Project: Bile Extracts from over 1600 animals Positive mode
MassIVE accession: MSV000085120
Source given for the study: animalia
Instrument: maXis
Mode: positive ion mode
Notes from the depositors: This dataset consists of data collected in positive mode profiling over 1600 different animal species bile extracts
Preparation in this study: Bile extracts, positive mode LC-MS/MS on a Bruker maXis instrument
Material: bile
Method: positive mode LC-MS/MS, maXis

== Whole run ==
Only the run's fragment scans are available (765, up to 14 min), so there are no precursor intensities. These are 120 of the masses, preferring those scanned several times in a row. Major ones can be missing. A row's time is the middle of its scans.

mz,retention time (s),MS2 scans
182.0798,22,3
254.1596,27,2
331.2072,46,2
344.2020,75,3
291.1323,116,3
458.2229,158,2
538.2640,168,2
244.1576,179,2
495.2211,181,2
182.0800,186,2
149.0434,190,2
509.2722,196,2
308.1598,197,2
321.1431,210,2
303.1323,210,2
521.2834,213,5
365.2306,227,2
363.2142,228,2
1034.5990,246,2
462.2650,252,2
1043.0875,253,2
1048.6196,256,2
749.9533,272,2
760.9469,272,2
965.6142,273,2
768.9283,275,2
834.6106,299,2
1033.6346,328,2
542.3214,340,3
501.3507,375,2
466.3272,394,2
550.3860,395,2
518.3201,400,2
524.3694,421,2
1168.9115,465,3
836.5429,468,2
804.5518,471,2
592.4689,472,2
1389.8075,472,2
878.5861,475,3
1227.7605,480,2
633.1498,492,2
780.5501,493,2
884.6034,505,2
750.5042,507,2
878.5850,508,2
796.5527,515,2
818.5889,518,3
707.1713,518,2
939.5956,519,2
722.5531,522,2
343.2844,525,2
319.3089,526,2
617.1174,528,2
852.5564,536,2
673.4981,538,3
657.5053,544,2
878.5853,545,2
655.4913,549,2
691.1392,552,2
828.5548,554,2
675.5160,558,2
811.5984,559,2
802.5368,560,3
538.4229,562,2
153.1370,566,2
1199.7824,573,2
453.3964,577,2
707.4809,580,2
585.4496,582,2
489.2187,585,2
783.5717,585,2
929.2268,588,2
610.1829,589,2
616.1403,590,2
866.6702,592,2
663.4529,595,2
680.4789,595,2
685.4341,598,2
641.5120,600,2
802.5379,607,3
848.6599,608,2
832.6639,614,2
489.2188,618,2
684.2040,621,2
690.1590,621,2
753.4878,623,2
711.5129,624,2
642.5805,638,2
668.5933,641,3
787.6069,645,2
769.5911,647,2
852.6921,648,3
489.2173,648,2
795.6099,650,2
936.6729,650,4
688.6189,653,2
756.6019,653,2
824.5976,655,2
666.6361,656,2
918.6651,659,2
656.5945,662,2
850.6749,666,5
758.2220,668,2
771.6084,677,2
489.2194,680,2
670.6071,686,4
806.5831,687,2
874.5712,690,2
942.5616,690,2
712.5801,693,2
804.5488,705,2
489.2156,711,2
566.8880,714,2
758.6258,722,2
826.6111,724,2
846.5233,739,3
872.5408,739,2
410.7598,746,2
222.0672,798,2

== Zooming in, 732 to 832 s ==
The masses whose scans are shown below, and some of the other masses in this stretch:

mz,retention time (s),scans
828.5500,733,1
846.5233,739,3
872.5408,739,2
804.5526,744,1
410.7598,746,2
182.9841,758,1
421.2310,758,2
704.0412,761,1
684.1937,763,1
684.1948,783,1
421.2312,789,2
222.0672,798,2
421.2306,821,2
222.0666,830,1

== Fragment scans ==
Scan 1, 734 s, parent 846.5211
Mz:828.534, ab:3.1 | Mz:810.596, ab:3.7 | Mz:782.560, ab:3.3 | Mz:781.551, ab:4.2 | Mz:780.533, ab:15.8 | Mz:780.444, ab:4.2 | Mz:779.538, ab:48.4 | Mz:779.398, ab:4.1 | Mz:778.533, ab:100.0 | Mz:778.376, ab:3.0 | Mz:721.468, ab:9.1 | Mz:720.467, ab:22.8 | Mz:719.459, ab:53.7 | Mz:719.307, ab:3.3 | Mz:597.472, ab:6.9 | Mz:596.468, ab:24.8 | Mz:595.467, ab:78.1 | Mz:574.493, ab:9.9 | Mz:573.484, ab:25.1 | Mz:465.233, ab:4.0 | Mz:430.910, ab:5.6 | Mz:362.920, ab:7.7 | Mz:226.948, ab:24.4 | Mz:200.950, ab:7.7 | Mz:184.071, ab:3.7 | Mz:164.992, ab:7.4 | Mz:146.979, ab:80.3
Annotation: Ion formula C45H78NNaO10P+; adduct and structure open. Another ion of the same compound would help confirm this. Estimated probability 0.91.

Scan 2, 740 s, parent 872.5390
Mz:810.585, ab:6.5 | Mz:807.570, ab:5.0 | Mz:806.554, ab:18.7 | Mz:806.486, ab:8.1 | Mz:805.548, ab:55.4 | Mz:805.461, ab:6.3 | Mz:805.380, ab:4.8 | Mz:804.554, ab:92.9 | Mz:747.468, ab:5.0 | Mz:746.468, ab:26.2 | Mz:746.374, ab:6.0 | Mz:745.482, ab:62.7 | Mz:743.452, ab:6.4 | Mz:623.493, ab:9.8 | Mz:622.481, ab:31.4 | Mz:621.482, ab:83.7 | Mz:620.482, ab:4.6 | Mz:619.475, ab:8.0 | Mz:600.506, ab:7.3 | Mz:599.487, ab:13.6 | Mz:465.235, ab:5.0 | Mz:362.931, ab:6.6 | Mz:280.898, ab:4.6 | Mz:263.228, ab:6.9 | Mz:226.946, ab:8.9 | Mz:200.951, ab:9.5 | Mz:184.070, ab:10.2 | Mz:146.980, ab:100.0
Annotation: Best ion formula, uncertain: C47H80NNaO10P+. Another ion of the same compound would help confirm this. Estimated probability 0.69.
Annotated peaks: 146.980 = C2H5NaO4P+

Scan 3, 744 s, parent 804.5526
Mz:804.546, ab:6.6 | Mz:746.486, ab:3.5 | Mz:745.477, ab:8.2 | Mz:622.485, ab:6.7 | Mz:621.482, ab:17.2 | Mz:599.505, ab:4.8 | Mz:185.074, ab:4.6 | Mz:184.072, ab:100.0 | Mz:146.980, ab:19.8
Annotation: [M+H]+ of PC 38:7, C46H78NO8P. Estimated probability 0.94.
Annotated peaks: 184.072 = C5H15NO4P+; 599.505 = C39H67O4+; 745.477 = C43H70O8P+; 804.546 = precursor

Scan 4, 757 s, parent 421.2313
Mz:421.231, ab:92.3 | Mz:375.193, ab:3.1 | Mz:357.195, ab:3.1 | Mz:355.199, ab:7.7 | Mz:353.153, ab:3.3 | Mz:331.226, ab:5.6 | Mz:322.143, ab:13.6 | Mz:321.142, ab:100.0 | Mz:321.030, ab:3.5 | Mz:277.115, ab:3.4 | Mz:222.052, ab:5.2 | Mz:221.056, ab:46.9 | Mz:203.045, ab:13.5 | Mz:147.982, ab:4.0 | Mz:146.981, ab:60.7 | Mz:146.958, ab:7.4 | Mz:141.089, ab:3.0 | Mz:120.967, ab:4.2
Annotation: Ion formula C18H39NaO7P+; adduct and structure open. Estimated probability 1.00. Class: Organic phosphoric acids and derivatives.
Annotated peaks: 120.967 = C2H2O4P+; 146.981 = C2H5NaO4P+; 321.142 = C12H27NaO6P+; 421.231 = precursor

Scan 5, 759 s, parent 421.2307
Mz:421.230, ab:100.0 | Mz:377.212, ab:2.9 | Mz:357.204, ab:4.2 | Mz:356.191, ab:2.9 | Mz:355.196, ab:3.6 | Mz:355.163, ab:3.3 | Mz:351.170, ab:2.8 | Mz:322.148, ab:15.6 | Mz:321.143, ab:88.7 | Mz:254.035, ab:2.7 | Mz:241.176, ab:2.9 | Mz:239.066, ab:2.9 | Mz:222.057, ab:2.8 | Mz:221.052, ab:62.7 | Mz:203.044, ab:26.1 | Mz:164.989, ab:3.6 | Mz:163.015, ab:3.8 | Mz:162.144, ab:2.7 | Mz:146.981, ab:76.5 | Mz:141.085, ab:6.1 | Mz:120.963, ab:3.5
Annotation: Ion formula C18H39NaO7P+; adduct and structure open. Estimated probability 1.00. Class: Organic phosphoric acids and derivatives.
Annotated peaks: 146.981 = C2H5NaO4P+; 321.143 = C12H27NaO6P+; 357.204 = C15H34O7P+; 421.230 = precursor

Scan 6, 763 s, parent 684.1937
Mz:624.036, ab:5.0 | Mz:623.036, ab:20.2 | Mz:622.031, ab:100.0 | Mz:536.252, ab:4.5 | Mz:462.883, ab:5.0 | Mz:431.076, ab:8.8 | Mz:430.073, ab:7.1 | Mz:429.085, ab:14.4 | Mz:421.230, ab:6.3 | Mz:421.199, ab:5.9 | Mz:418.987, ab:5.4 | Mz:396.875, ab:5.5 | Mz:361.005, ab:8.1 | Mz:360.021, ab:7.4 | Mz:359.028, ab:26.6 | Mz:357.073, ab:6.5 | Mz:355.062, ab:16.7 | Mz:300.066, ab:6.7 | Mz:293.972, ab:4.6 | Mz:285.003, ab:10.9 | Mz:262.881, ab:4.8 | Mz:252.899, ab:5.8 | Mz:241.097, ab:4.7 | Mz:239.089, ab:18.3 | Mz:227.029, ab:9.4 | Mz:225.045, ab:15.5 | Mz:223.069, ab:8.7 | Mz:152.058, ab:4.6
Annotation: Likely siloxane background ion. This scan alone may not settle the call. Estimated probability 0.87.

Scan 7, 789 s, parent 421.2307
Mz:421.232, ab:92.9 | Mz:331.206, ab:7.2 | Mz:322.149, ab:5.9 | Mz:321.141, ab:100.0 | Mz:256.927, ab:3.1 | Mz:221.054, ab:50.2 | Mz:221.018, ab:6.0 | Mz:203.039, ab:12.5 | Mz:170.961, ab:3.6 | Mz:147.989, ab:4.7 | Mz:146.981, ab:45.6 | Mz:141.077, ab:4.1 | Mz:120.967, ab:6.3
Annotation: Ion C18H39NaO7P+, likely [M+Na]+ of C18H39O7P; structure open. Estimated probability 0.98. Class: Organic phosphoric acids and derivatives.
Annotated peaks: 120.967 = C2H2O4P+; 146.981 = C2H5NaO4P+; 321.141 = C12H27NaO6P+; 421.232 = precursor
Ranked candidates for C18H39O7P [M+Na]+: Tri(butoxyethyl)phosphate, CCCCOCCOP(=O)(OCCOCCCC)OCCOCCCC, p=17%; not listed, p=83%

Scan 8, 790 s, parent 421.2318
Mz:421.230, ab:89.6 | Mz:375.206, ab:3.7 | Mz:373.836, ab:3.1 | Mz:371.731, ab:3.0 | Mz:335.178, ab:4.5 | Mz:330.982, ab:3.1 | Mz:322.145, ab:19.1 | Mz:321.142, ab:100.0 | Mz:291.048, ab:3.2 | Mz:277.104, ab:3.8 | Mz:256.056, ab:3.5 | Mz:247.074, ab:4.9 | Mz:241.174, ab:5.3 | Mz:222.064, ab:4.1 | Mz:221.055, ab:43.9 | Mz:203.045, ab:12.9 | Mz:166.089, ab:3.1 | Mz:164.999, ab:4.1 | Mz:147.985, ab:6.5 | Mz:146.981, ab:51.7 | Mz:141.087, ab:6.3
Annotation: Ion C18H39NaO7P+, likely [M+Na]+ of C18H39O7P; structure open. Estimated probability 0.97. Class: Organic phosphoric acids and derivatives.
Annotated peaks: 141.087 = C6H14NaO2+; 146.981 = C2H5NaO4P+; 241.174 = C12H26NaO3+; 321.142 = C12H27NaO6P+; 421.230 = precursor
Ranked candidates for C18H39O7P [M+Na]+: Tri(butoxyethyl)phosphate, CCCCOCCOP(=O)(OCCOCCCC)OCCOCCCC, p=17%; not listed, p=83%

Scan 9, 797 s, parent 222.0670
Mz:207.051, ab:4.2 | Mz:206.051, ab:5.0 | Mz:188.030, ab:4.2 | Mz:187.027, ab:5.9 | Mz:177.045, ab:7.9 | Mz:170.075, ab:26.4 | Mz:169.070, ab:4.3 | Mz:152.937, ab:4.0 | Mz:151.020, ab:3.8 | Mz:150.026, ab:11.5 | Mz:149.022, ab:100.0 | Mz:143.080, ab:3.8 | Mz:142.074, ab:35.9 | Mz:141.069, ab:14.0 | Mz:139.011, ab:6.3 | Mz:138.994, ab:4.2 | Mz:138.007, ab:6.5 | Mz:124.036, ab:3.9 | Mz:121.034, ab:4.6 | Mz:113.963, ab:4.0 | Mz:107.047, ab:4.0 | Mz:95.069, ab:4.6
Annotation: Ion formula C12H13ClNO+; adduct and structure open. Some main peaks are unassigned, so the spectrum may be mixed.

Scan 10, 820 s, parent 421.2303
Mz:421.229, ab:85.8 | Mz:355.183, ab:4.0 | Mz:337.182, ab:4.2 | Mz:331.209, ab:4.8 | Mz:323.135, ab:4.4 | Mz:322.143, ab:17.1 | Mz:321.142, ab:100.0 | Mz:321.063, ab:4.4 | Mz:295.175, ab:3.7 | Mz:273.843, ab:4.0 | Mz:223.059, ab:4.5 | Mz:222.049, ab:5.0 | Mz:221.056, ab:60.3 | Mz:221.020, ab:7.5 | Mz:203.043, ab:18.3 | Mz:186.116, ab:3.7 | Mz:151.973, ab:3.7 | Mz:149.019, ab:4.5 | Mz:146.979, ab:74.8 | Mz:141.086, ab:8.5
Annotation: Ion C18H39NaO7P+, likely [M+Na]+ of C18H39O7P; structure open. Estimated probability 0.98. Class: Organic phosphoric acids and derivatives.
Annotated peaks: 141.086 = C6H14NaO2+; 146.979 = C2H5NaO4P+; 321.142 = C12H27NaO6P+; 355.183 = C15H32O7P+; 421.229 = precursor
Ranked candidates for C18H39O7P [M+Na]+: Tri(butoxyethyl)phosphate, CCCCOCCOP(=O)(OCCOCCCC)OCCOCCCC, p=17%; not listed, p=83%

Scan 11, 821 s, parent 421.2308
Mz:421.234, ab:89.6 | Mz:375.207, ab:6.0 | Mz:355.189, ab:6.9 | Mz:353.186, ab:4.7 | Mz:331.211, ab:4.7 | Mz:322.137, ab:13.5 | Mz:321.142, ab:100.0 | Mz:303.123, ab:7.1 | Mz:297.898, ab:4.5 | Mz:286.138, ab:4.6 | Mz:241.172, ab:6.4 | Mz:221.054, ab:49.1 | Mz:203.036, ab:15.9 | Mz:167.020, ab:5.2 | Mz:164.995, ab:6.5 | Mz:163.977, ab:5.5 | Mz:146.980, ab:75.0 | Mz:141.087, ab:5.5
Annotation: Ion C18H39NaO7P+, likely [M+Na]+ of C18H39O7P; structure open. Estimated probability 0.96. Class: Organic phosphoric acids and derivatives.
Annotated peaks: 141.087 = C6H14NaO2+; 146.980 = C2H5NaO4P+; 321.142 = C12H27NaO6P+; 421.234 = precursor
Ranked candidates for C18H39O7P [M+Na]+: Tri(butoxyethyl)phosphate, CCCCOCCOP(=O)(OCCOCCCC)OCCOCCCC, p=17%; not listed, p=83%

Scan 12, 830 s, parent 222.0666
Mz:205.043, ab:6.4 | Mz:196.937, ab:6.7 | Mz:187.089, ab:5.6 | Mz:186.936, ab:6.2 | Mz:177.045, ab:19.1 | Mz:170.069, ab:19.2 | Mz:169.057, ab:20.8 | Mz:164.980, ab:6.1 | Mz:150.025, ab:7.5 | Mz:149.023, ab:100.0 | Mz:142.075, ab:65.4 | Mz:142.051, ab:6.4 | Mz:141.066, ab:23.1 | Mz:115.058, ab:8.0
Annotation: Best ion formula, uncertain: C12H13ClNO+. This scan alone may not settle the call. Some main peaks are unassigned, so the spectrum may be mixed.

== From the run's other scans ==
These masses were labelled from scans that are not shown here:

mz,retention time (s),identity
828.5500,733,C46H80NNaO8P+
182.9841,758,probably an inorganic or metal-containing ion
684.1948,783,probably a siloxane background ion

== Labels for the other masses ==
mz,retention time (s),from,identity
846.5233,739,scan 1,probably C45H78NNaO10P+
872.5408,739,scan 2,tentatively C47H80NNaO10P+
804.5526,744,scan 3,"PC 38:7, C46H78NO8P [M+H]+"
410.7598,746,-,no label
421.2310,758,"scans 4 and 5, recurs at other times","C18H39NaO7P+ (perhaps background, or a peak's tail)"
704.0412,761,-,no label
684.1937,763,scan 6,probably a siloxane background ion
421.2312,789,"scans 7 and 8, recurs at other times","probably C18H39O7P [M+Na]+ (perhaps background, or a peak's tail)"
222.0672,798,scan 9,probably C12H13ClNO+ (the spectrum may be mixed)
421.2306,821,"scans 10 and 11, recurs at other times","probably C18H39O7P [M+Na]+ (perhaps background, or a peak's tail)"
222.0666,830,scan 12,tentatively C12H13ClNO+ (the spectrum may be mixed)